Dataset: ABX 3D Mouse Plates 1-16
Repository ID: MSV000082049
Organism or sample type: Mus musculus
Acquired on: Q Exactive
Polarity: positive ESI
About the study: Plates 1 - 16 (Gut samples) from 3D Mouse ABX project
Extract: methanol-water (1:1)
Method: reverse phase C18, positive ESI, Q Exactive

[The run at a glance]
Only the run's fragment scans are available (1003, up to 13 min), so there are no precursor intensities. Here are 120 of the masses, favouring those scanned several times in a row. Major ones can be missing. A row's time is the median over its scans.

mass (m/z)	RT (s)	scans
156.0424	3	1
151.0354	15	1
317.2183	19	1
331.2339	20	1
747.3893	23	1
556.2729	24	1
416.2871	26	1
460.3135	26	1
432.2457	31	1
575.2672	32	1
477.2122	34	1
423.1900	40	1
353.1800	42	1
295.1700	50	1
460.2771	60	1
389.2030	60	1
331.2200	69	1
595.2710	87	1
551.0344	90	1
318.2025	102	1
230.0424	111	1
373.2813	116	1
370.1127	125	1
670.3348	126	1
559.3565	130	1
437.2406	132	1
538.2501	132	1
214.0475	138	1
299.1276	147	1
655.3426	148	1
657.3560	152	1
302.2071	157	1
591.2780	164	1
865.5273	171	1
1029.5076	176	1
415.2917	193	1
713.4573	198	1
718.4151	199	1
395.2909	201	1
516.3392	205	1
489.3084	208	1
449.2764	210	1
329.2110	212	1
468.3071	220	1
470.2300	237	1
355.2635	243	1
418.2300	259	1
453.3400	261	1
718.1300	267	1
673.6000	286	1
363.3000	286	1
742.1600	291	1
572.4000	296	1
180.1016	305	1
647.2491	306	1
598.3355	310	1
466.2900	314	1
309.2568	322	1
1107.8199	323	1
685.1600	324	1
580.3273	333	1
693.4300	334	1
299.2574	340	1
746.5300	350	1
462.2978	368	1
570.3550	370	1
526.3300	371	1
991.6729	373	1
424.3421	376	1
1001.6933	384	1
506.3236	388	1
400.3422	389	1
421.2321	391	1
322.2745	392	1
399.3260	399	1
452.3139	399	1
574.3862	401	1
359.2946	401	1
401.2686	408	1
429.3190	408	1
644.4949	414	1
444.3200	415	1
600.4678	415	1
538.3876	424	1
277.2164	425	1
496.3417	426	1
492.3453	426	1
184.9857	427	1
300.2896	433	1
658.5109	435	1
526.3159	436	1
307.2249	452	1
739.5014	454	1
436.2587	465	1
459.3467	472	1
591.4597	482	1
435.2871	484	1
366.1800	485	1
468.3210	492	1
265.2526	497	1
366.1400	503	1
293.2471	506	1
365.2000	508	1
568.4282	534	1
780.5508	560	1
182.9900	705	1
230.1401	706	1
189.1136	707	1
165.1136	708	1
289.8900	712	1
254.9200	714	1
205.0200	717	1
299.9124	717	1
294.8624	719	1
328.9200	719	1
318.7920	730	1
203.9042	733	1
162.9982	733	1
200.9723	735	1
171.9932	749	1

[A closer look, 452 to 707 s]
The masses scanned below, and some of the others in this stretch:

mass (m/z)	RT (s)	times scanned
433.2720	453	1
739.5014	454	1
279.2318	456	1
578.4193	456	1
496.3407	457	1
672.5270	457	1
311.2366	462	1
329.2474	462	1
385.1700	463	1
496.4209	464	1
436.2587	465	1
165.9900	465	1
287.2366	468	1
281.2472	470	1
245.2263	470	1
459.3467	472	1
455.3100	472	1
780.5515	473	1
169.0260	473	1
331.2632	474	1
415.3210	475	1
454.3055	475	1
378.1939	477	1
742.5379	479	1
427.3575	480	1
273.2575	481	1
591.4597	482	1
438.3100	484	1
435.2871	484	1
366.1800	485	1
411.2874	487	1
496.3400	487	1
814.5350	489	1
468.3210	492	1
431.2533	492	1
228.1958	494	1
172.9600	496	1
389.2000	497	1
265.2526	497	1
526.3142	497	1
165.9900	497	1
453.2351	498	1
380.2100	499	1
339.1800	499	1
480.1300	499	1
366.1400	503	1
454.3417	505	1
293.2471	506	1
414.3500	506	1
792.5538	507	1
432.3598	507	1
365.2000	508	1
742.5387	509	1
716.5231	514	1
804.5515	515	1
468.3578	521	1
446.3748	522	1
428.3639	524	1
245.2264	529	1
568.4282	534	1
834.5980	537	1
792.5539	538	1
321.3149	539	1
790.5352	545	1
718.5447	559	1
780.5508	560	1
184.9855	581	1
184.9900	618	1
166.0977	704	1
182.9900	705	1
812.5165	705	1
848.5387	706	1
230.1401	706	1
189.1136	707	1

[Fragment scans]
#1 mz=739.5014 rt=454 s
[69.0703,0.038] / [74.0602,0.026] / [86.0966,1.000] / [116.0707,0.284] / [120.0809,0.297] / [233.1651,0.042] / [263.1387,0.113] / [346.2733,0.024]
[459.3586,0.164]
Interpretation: C42H67N4O7+; most likely C42H66N4O7 as [M+H]+. No structure assigned. Likely class: Carboxylic acids and derivatives.
Candidates for C42H66N4O7 [M+H]+, with the chance of each:
0.18 CCCCCC=CCC=CCCCCCCCC(=O)NC(C(=O)NC(C(=O)NC(Cc1ccccc1)C(=O)N1CCCC1C(=O)O)C(C)CC)C(C)O (in silico)
0.82 none of these
Assigned peaks:
86.0966 C5H12N+
116.0707 C5H10NO2+
120.0809 C8H10N+
233.1651 C14H21N2O+
263.1387 C14H19N2O3+
459.3586 C28H47N2O3+

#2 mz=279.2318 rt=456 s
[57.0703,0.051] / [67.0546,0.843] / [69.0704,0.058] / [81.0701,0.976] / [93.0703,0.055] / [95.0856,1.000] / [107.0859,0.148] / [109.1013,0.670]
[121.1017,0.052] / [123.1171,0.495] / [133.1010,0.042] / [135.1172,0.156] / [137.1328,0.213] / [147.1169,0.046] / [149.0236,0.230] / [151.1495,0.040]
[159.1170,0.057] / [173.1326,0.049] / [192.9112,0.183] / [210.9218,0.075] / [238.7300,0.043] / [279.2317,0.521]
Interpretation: Ion formula C18H31O2+; adduct and structure open. Likely class: Fatty Acyls.
Assigned peaks:
57.0703 C4H9+
67.0546 C5H7+
69.0704 C5H9+
81.0701 C6H9+
93.0703 C7H9+
95.0856 C7H11+
107.0859 C8H11+
109.1013 C8H13+
121.1017 C9H13+
123.1171 C9H15+
133.1010 C10H13+
135.1172 C10H15+
137.1328 C10H17+
147.1169 C11H15+
279.2317 C18H31O2+ precursor

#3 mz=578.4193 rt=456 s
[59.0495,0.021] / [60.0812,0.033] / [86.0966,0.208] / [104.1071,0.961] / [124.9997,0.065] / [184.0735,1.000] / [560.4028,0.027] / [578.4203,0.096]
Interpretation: [M+H]+ of LPC 22:1, C30H60NO7P (rule-based lipid annotation).
Assigned peaks:
86.0966 C5H12N+
104.1071 C5H14NO+
124.9997 C2H6O4P+
184.0735 C5H15NO4P+
578.4203 C30H61NO7P+ precursor

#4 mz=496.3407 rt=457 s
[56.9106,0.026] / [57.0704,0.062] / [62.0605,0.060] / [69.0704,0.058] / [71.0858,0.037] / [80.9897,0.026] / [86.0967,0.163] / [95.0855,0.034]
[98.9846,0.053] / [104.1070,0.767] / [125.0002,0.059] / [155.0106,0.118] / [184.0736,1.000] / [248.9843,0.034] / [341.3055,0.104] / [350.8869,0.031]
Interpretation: lysophosphatidylcholine; LPC 16:0; C24H50NO7P; [M+H]+.
Assigned peaks:
57.0704 C4H9+
62.0605 C2H8NO+
69.0704 C5H9+
86.0967 C5H12N+
98.9846 H4O4P+
104.1070 C5H14NO+
125.0002 C2H6O4P+
155.0106 C3H8O5P+
184.0736 C5H15NO4P+
341.3055 C21H41O3+

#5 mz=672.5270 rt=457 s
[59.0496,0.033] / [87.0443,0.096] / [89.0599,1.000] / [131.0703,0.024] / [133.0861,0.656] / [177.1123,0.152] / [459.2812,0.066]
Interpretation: C34H74NO11+; most likely C34H70O11 as [M+NH4]+. No structure assigned. Likely class: Organooxygen compounds.
Candidates for C34H70O11 [M+NH4]+, with the chance of each:
0.28 CCCCCCCCCCCCCCOCCOCCOCCOCCOCCOCCOCCOCCOCCOCCO
0.05 CCCCCCCCCCCCC(C)OCCOCCOCCOCCOCCOCCOCCOCCOCCOCCO (in silico)
0.67 none of these
Assigned peaks:
87.0443 C4H7O2+
89.0599 C4H9O2+
133.0861 C6H13O3+
177.1123 C8H17O4+
459.2812 C20H43O11+

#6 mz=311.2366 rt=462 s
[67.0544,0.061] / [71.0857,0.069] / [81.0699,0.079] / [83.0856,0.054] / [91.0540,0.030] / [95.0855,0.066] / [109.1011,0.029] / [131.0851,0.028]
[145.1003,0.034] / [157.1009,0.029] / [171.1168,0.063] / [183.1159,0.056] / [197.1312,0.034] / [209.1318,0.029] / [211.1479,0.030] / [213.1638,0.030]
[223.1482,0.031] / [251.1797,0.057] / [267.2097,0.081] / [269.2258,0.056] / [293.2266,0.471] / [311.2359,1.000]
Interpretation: Ion formula C22H31O+; adduct and structure open.
Assigned peaks:
67.0544 C5H7+
71.0857 C5H11+
81.0699 C6H9+
83.0856 C6H11+
91.0540 C7H7+
95.0855 C7H11+
109.1011 C8H13+
131.0851 C10H11+
157.1009 C12H13+
171.1168 C13H15+
209.1318 C16H17+
211.1479 C16H19+
213.1638 C16H21+
223.1482 C17H19+
251.1797 C19H23+
269.2258 C20H29+
293.2266 C22H29+
311.2359 C22H31O+ precursor

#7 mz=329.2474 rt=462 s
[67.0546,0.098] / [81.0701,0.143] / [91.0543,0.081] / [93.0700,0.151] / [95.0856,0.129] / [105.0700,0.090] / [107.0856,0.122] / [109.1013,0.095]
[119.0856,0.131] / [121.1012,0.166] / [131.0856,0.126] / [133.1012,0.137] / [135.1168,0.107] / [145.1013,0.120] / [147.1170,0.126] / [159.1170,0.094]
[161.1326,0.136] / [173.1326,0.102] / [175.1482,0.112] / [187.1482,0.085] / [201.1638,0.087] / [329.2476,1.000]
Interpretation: Ion formula C22H33O2+; adduct and structure open. Likely class: Fatty Acyls.
Assigned peaks:
67.0546 C5H7+
81.0701 C6H9+
91.0543 C7H7+
93.0700 C7H9+
95.0856 C7H11+
105.0700 C8H9+
107.0856 C8H11+
109.1013 C8H13+
119.0856 C9H11+
121.1012 C9H13+
131.0856 C10H11+
133.1012 C10H13+
135.1168 C10H15+
145.1013 C11H13+
147.1170 C11H15+
159.1170 C12H15+
161.1326 C12H17+
173.1326 C13H17+
175.1482 C13H19+
187.1482 C14H19+
201.1638 C15H21+
329.2476 C22H33O2+ precursor

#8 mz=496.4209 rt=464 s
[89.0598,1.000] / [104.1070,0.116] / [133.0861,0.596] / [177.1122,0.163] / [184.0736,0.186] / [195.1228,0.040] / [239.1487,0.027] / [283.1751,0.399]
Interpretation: C26H58NO7+; most likely C26H54O7 as [M+NH4]+. No structure assigned. Likely class: Organooxygen compounds.
Assigned peaks:
195.1228 C8H19O5+
283.1751 C12H27O7+

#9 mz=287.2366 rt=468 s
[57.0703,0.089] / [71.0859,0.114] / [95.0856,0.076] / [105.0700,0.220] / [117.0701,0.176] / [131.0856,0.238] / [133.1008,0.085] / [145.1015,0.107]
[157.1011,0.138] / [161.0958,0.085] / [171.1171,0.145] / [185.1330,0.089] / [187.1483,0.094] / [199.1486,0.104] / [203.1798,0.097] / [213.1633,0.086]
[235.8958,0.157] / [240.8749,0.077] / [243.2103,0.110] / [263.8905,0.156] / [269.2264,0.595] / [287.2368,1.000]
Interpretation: Ion formula C20H31O+; adduct and structure open.
Assigned peaks:
57.0703 C4H9+
71.0859 C5H11+
95.0856 C7H11+
105.0700 C8H9+
117.0701 C9H9+
131.0856 C10H11+
133.1008 C10H13+
145.1015 C11H13+
157.1011 C12H13+
161.0958 C11H13O+
171.1171 C13H15+
185.1330 C14H17+
187.1483 C14H19+
199.1486 C15H19+
203.1798 C15H23+
213.1633 C16H21+
243.2103 C18H27+
269.2264 C20H29+
287.2368 C20H31O+ precursor

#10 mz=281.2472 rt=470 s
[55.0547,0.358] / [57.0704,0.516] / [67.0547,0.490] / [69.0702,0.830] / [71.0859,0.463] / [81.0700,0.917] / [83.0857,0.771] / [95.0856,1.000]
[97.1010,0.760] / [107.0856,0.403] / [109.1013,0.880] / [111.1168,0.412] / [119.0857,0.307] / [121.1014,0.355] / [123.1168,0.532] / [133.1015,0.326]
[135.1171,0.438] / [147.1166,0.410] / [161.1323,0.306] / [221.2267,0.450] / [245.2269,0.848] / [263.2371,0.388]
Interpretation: Ion formula C18H33O2+; adduct and structure open. Likely class: Fatty Acyls.
Assigned peaks:
55.0547 C4H7+
57.0704 C4H9+
67.0547 C5H7+
69.0702 C5H9+
71.0859 C5H11+
81.0700 C6H9+
83.0857 C6H11+
95.0856 C7H11+
97.1010 C7H13+
107.0856 C8H11+
109.1013 C8H13+
111.1168 C8H15+
119.0857 C9H11+
121.1014 C9H13+
123.1168 C9H15+
133.1015 C10H13+
135.1171 C10H15+
147.1166 C11H15+
221.2267 C16H29+
245.2269 C18H29+
263.2371 C18H31O+

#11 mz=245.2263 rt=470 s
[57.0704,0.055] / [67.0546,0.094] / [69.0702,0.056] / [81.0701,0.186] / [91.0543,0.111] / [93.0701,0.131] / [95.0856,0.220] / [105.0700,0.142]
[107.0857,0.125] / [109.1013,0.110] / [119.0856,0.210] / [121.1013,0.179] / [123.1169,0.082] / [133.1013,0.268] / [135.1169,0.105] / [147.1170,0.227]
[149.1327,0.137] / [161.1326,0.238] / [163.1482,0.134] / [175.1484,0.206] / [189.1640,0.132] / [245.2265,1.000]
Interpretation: Ion formula C18H29+; adduct and structure open.
Assigned peaks:
57.0704 C4H9+
67.0546 C5H7+
69.0702 C5H9+
81.0701 C6H9+
91.0543 C7H7+
93.0701 C7H9+
95.0856 C7H11+
105.0700 C8H9+
107.0857 C8H11+
109.1013 C8H13+
119.0856 C9H11+
121.1013 C9H13+
123.1169 C9H15+
133.1013 C10H13+
135.1169 C10H15+
147.1170 C11H15+
149.1327 C11H17+
161.1326 C12H17+
163.1482 C12H19+
175.1484 C13H19+
189.1640 C14H21+
245.2265 C18H29+ precursor

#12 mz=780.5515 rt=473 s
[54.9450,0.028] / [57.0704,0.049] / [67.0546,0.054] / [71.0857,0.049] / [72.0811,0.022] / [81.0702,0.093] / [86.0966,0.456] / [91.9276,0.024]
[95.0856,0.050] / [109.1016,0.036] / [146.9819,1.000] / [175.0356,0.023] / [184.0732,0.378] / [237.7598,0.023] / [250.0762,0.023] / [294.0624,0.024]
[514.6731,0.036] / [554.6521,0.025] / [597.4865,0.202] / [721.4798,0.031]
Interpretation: C42H80NNaO8P+; most likely C42H80NO8P as [M+Na]+. No structure assigned. Likely class: Glycerophospholipids.
Assigned peaks:
57.0704 C4H9+
67.0546 C5H7+
71.0857 C5H11+
81.0702 C6H9+
86.0966 C5H12N+
95.0856 C7H11+
146.9819 C2H5NaO4P+

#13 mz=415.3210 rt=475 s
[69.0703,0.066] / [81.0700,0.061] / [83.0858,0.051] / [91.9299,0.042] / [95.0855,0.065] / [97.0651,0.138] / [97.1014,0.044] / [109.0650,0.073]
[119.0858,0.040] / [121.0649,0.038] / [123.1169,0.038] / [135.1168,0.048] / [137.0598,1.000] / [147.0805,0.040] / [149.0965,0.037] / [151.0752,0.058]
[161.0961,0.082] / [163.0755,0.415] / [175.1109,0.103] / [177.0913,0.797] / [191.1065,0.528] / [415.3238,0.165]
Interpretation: Ion formula C27H43O3+; adduct and structure open. Likely class: Prenol lipids.
Candidates, with the chance of each:
0.24 Cc1cc(O)cc2c1OC(C)(CCCC(C)CCCC(C)CCCC(C)C(=O)O)CC2 as [M+H-H2O]+
0.04 CC(C)=CCC(=O)C(C)CCCC(C)CCCC1(C)CCc2cc(O)cc(C)c2O1 as [M+H]+ (in silico)
0.72 none of these
Assigned peaks:
69.0703 C5H9+
81.0700 C6H9+
83.0858 C6H11+
95.0855 C7H11+
97.0651 C6H9O+
97.1014 C7H13+
109.0650 C7H9O+
135.1168 C10H15+
137.0598 C8H9O2+
147.0805 C10H11O+
151.0752 C9H11O2+
161.0961 C11H13O+
163.0755 C10H11O2+
177.0913 C11H13O2+
191.1065 C12H15O2+
415.3238 C27H43O3+ precursor

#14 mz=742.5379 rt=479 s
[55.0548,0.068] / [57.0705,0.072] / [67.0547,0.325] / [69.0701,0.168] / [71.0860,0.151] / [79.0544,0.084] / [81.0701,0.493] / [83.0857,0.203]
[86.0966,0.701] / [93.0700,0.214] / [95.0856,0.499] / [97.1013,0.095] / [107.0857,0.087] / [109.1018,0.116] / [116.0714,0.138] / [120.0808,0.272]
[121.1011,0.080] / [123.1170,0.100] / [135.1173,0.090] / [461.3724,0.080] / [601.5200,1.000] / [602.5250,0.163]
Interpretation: PE 36:3, C41H76NO8P, [M+H]+; phosphatidylethanolamine by its class-specific fragments.
Assigned peaks:
55.0548 C4H7+
57.0705 C4H9+
67.0547 C5H7+
69.0701 C5H9+
71.0860 C5H11+
79.0544 C6H7+
81.0701 C6H9+
83.0857 C6H11+
93.0700 C7H9+
95.0856 C7H11+
97.1013 C7H13+
107.0857 C8H11+
109.1018 C8H13+
116.0714 C5H10NO2+
120.0808 C8H10N+
121.1011 C9H13+
123.1170 C9H15+
135.1173 C10H15+
601.5200 C39H69O4+

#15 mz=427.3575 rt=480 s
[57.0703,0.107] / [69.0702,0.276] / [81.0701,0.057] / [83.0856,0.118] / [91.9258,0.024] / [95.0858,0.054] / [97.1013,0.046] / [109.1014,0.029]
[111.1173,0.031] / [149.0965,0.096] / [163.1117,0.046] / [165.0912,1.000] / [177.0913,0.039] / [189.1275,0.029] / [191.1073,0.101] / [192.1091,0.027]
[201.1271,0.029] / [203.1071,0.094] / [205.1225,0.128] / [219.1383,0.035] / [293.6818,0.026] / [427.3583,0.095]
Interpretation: Ion formula C29H47O2+; adduct and structure open. Likely class: Prenol lipids.
Assigned peaks:
57.0703 C4H9+
69.0702 C5H9+
81.0701 C6H9+
83.0856 C6H11+
95.0858 C7H11+
97.1013 C7H13+
149.0965 C10H13O+
163.1117 C11H15O+
165.0912 C10H13O2+
191.1073 C12H15O2+
203.1071 C13H15O2+
205.1225 C13H17O2+
427.3583 C29H47O2+ precursor

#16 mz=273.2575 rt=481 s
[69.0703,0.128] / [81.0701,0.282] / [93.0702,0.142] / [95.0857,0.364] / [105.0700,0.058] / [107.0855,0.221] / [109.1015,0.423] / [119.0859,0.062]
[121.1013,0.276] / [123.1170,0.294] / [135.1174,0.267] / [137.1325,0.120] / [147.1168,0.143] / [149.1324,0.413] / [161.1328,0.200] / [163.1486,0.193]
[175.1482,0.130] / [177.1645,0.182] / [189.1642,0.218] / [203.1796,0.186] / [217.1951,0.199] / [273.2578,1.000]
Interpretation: Ion formula C20H33+; adduct and structure open.
Assigned peaks:
69.0703 C5H9+
81.0701 C6H9+
93.0702 C7H9+
95.0857 C7H11+
105.0700 C8H9+
107.0855 C8H11+
109.1015 C8H13+
119.0859 C9H11+
121.1013 C9H13+
123.1170 C9H15+
135.1174 C10H15+
137.1325 C10H17+
147.1168 C11H15+
149.1324 C11H17+
161.1328 C12H17+
163.1486 C12H19+
175.1482 C13H19+
177.1645 C13H21+
189.1642 C14H21+
203.1796 C15H23+
217.1951 C16H25+
273.2578 C20H33+ precursor

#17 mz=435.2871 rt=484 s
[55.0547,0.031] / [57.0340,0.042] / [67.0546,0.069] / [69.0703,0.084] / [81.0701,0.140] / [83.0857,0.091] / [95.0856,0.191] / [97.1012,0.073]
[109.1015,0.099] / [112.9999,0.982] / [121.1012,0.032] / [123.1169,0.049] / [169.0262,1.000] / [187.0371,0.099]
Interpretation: C22H44O6P+; most likely C22H43O6P as [M+H]+. No structure assigned.
Candidates for C22H43O6P [M+H]+, with the chance of each:
0.15 CCCCCCCCC=CCCCCCCC=COCC(O)COP(=O)(O)OC (in silico)
0.85 none of these
Assigned peaks:
57.0340 C3H5O+
67.0546 C5H7+
69.0703 C5H9+
81.0701 C6H9+
83.0857 C6H11+
95.0856 C7H11+
97.1012 C7H13+
109.1015 C8H13+
112.9999 CH6O4P+
123.1169 C9H15+
169.0262 C4H10O5P+
187.0371 C4H12O6P+

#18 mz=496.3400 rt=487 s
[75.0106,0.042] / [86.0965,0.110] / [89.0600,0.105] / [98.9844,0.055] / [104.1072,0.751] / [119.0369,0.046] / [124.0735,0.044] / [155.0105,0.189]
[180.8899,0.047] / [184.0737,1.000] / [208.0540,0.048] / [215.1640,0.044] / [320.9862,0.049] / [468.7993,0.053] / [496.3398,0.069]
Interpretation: Lipid: LPC 16:0 (C24H50NO7P, [M+H]+).
Assigned peaks:
86.0965 C5H12N+
98.9844 H4O4P+
104.1072 C5H14NO+
155.0105 C3H8O5P+
184.0737 C5H15NO4P+
215.1640 C12H23O3+
496.3398 C24H51NO7P+ precursor

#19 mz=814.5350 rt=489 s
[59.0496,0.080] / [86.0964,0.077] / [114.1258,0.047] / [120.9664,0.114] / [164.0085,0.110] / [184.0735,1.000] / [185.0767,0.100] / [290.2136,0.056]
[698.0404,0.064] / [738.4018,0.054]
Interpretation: Ion formula probably C45H78NNaO8P+. This ion alone may not settle the call.
Assigned peaks:
59.0496 C3H7O+
86.0964 C5H12N+
164.0085 C2H8NNaO4P+

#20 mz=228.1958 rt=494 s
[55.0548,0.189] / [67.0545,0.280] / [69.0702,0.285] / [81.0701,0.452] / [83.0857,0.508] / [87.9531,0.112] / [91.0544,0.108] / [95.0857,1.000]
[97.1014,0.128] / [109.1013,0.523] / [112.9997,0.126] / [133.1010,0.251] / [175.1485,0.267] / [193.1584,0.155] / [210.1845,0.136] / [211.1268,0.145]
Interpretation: Ion formula C13H26NO2+; adduct and structure open.
Assigned peaks:
55.0548 C4H7+
67.0545 C5H7+
69.0702 C5H9+
81.0701 C6H9+
83.0857 C6H11+
91.0544 C7H7+
95.0857 C7H11+
97.1014 C7H13+
109.1013 C8H13+
133.1010 C10H13+
175.1485 C13H19+
193.1584 C13H21O+
210.1845 C13H24NO+

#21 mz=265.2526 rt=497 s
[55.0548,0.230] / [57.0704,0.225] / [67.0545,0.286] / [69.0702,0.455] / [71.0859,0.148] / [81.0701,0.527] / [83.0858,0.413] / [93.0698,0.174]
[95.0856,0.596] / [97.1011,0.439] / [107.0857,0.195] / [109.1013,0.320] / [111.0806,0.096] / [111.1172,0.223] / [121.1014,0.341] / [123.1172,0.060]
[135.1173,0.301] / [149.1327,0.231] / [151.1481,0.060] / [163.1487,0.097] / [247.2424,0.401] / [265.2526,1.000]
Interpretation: Ion formula C18H33O+; adduct and structure open. Likely class: Fatty Acyls.
Assigned peaks:
55.0548 C4H7+
57.0704 C4H9+
67.0545 C5H7+
69.0702 C5H9+
71.0859 C5H11+
81.0701 C6H9+
83.0858 C6H11+
93.0698 C7H9+
95.0856 C7H11+
97.1011 C7H13+
107.0857 C8H11+
109.1013 C8H13+
111.0806 C7H11O+
111.1172 C8H15+
121.1014 C9H13+
123.1172 C9H15+
135.1173 C10H15+
149.1327 C11H17+
151.1481 C11H19+
163.1487 C12H19+
247.2424 C18H31+
265.2526 C18H33O+ precursor

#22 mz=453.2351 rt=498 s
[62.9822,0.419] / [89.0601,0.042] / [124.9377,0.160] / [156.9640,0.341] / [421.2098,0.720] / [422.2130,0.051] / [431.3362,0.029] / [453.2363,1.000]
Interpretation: Neutral losses: CH4O to 421.2098. Fragments with one fitting formula: 89.0601 C4H9O2+.

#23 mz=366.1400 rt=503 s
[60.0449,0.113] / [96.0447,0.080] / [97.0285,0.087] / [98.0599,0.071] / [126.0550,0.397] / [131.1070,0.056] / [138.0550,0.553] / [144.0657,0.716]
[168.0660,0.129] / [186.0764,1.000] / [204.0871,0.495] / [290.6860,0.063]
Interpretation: Ion formula C14H24NO10+; adduct and structure open. Likely class: Organooxygen compounds.
Assigned peaks:
60.0449 C2H6NO+
96.0447 C5H6NO+
97.0285 C5H5O2+
98.0599 C5H8NO+
126.0550 C6H8NO2+
131.1070 C7H15O2+
138.0550 C7H8NO2+
144.0657 C6H10NO3+
168.0660 C8H10NO3+
186.0764 C8H12NO4+
204.0871 C8H14NO5+

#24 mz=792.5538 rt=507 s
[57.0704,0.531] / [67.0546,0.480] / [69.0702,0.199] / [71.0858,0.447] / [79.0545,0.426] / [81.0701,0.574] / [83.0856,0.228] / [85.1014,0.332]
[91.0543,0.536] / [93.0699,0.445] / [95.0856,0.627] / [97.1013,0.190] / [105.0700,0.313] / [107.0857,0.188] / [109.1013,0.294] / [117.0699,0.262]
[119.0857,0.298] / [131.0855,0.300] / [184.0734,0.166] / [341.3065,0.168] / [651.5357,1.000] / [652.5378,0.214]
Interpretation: Ion formula C45H79NO8P+; adduct and structure open.
Assigned peaks:
57.0704 C4H9+
67.0546 C5H7+
69.0702 C5H9+
71.0858 C5H11+
79.0545 C6H7+
81.0701 C6H9+
83.0856 C6H11+
85.1014 C6H13+
91.0543 C7H7+
93.0699 C7H9+
95.0856 C7H11+
97.1013 C7H13+
105.0700 C8H9+
107.0857 C8H11+
109.1013 C8H13+
117.0699 C9H9+
119.0857 C9H11+
131.0855 C10H11+
184.0734 C5H15NO4P+
341.3065 C21H41O3+
651.5357 C43H71O4+

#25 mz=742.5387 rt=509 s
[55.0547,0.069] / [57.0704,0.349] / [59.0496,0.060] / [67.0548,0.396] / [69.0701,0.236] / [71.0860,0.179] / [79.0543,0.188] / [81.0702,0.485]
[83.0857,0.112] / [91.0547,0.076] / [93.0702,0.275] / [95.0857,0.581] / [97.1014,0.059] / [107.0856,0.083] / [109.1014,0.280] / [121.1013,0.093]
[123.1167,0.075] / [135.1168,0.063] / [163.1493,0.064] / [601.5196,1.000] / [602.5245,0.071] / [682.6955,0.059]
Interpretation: phosphatidylethanolamine; PE 36:3; C41H76NO8P; [M+H]+.
Assigned peaks:
55.0547 C4H7+
57.0704 C4H9+
59.0496 C3H7O+
67.0548 C5H7+
69.0701 C5H9+
71.0860 C5H11+
79.0543 C6H7+
81.0702 C6H9+
83.0857 C6H11+
91.0547 C7H7+
93.0702 C7H9+
95.0857 C7H11+
97.1014 C7H13+
107.0856 C8H11+
109.1014 C8H13+
121.1013 C9H13+
123.1167 C9H15+
135.1168 C10H15+
163.1493 C12H19+
601.5196 C39H69O4+

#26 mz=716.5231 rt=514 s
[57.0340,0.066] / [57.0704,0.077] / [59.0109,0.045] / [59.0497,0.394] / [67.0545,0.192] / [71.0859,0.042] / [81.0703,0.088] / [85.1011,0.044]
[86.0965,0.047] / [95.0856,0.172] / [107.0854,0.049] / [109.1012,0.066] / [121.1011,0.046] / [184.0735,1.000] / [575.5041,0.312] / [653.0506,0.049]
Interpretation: Ion formula C39H75NO8P+; adduct and structure open. Likely class: Glycerophospholipids.
Assigned peaks:
57.0340 C3H5O+
57.0704 C4H9+
59.0497 C3H7O+
67.0545 C5H7+
71.0859 C5H11+
81.0703 C6H9+
85.1011 C6H13+
86.0965 C5H12N+
95.0856 C7H11+
107.0854 C8H11+
109.1012 C8H13+
121.1011 C9H13+
184.0735 C5H15NO4P+
575.5041 C37H67O4+

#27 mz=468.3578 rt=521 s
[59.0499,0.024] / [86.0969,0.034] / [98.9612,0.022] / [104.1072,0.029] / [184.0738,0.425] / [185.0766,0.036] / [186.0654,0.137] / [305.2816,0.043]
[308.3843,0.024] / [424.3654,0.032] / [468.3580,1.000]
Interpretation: Fragments with one fitting formula: 104.1072 C5H14NO+, 86.0969 C5H12N+, 59.0499 C3H7O+.

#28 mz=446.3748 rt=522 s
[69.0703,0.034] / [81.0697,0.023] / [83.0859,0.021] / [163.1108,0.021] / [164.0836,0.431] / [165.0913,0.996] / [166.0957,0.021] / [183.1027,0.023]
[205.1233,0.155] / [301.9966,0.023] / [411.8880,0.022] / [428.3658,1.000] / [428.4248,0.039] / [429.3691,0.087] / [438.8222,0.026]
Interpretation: C27H48N3O2+ fits the precursor's mass; [M+H]+ of C27H47N3O2. Structure not assigned.
Assigned peaks:
164.0836 C10H12O2+•
165.0913 C10H13O2+
205.1233 C13H17O2+
428.3658 C27H46N3O+

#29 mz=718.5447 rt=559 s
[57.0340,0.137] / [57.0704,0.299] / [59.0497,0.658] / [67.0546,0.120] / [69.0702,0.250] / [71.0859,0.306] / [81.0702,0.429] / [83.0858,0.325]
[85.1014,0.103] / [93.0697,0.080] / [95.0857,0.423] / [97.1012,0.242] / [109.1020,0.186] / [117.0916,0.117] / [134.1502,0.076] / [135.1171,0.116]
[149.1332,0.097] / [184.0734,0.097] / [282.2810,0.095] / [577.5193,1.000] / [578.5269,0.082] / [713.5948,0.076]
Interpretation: Fragments with one fitting formula: 149.1332 C11H17+, 135.1171 C10H15+, 117.0916 C6H13O2+, 109.1020 C8H13+, 97.1012 C7H13+, 95.0857 C7H11+, 93.0697 C7H9+, 85.1014 C6H13+, 83.0858 C6H11+, 81.0702 C6H9+, 71.0859 C5H11+, 69.0702 C5H9+, 67.0546 C5H7+, 59.0497 C3H7O+, 57.0704 C4H9+, 57.0340 C3H5O+. Formula candidates: C39H76NO10+, score 0.39.

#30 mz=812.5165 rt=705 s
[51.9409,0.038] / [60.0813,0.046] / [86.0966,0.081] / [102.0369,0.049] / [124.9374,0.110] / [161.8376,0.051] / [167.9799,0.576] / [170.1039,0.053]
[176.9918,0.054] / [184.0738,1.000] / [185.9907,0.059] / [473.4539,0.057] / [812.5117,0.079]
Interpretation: Fragments with one fitting formula: 170.1039 C6H12N5O+, 86.0966 C5H12N+.

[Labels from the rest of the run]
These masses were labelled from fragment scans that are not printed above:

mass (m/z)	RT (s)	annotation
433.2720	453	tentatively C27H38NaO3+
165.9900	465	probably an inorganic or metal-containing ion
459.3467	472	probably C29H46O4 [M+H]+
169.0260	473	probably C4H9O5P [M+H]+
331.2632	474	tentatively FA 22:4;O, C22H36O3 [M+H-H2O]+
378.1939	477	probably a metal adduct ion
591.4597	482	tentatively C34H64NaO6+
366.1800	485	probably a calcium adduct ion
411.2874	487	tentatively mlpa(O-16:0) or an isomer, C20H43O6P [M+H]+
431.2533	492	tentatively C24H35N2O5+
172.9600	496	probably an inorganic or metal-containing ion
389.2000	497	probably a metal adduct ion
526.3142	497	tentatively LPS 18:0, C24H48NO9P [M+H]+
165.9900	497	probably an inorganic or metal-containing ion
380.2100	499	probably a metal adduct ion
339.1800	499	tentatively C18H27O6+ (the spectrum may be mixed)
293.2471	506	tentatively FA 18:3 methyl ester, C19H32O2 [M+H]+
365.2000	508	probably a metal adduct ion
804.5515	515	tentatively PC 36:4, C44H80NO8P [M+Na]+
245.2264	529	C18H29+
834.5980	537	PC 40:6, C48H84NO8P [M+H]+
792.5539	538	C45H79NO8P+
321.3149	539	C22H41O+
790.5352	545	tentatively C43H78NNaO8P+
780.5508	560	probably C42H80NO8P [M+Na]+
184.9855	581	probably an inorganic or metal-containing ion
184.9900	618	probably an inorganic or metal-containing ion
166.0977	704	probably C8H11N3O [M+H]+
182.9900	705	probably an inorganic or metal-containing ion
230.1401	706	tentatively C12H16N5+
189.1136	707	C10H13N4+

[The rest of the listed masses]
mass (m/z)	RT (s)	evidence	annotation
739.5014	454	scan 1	probably C42H66N4O7 [M+H]+
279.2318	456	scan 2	C18H31O2+
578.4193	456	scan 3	LPC 22:1, C30H60NO7P [M+H]+
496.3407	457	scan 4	LPC 16:0, C24H50NO7P [M+H]+
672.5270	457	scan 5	probably C34H70O11 [M+NH4]+, in a PEG-type series, so probably a contaminant
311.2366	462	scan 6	C22H31O+
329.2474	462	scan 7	C22H33O2+
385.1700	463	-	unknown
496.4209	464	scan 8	probably C26H54O7 [M+NH4]+, in a PEG-type series, so probably a contaminant
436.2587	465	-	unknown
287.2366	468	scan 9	C20H31O+
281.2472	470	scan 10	C18H33O2+
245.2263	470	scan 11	C18H29+
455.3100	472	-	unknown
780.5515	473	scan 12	probably C42H80NO8P [M+Na]+
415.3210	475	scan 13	C27H43O3+
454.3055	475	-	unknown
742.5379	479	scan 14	PE 36:3, C41H76NO8P [M+H]+
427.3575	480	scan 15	C29H47O2+
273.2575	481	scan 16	C20H33+
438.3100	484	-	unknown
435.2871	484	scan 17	probably C22H43O6P [M+H]+
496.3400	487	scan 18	LPC 16:0, C24H50NO7P [M+H]+
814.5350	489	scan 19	tentatively C45H78NNaO8P+
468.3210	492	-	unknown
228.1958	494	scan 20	C13H26NO2+
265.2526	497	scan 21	C18H33O+
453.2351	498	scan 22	unknown
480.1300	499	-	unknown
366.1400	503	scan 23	C14H24NO10+
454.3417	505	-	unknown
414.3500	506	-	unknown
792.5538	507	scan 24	C45H79NO8P+
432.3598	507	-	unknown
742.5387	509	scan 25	PE 36:3, C41H76NO8P [M+H]+
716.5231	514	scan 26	C39H75NO8P+
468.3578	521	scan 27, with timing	probably [M+Na]+ of the molecule that gives 446.3748 (C27H47N3O2)
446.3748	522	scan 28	probably C27H47N3O2 [M+H]+
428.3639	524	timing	probably [M+H-H2O]+ of the molecule that gives 446.3748 (C27H47N3O2)
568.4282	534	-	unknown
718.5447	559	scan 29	unknown
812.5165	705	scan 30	unknown
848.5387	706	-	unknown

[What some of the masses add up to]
- At 522 s, 3 masses probably come from one molecule, C27H47N3O2: 446.3748 [M+H]+, 468.3578 [M+Na]+ and 428.3639 [M+H-H2O]+.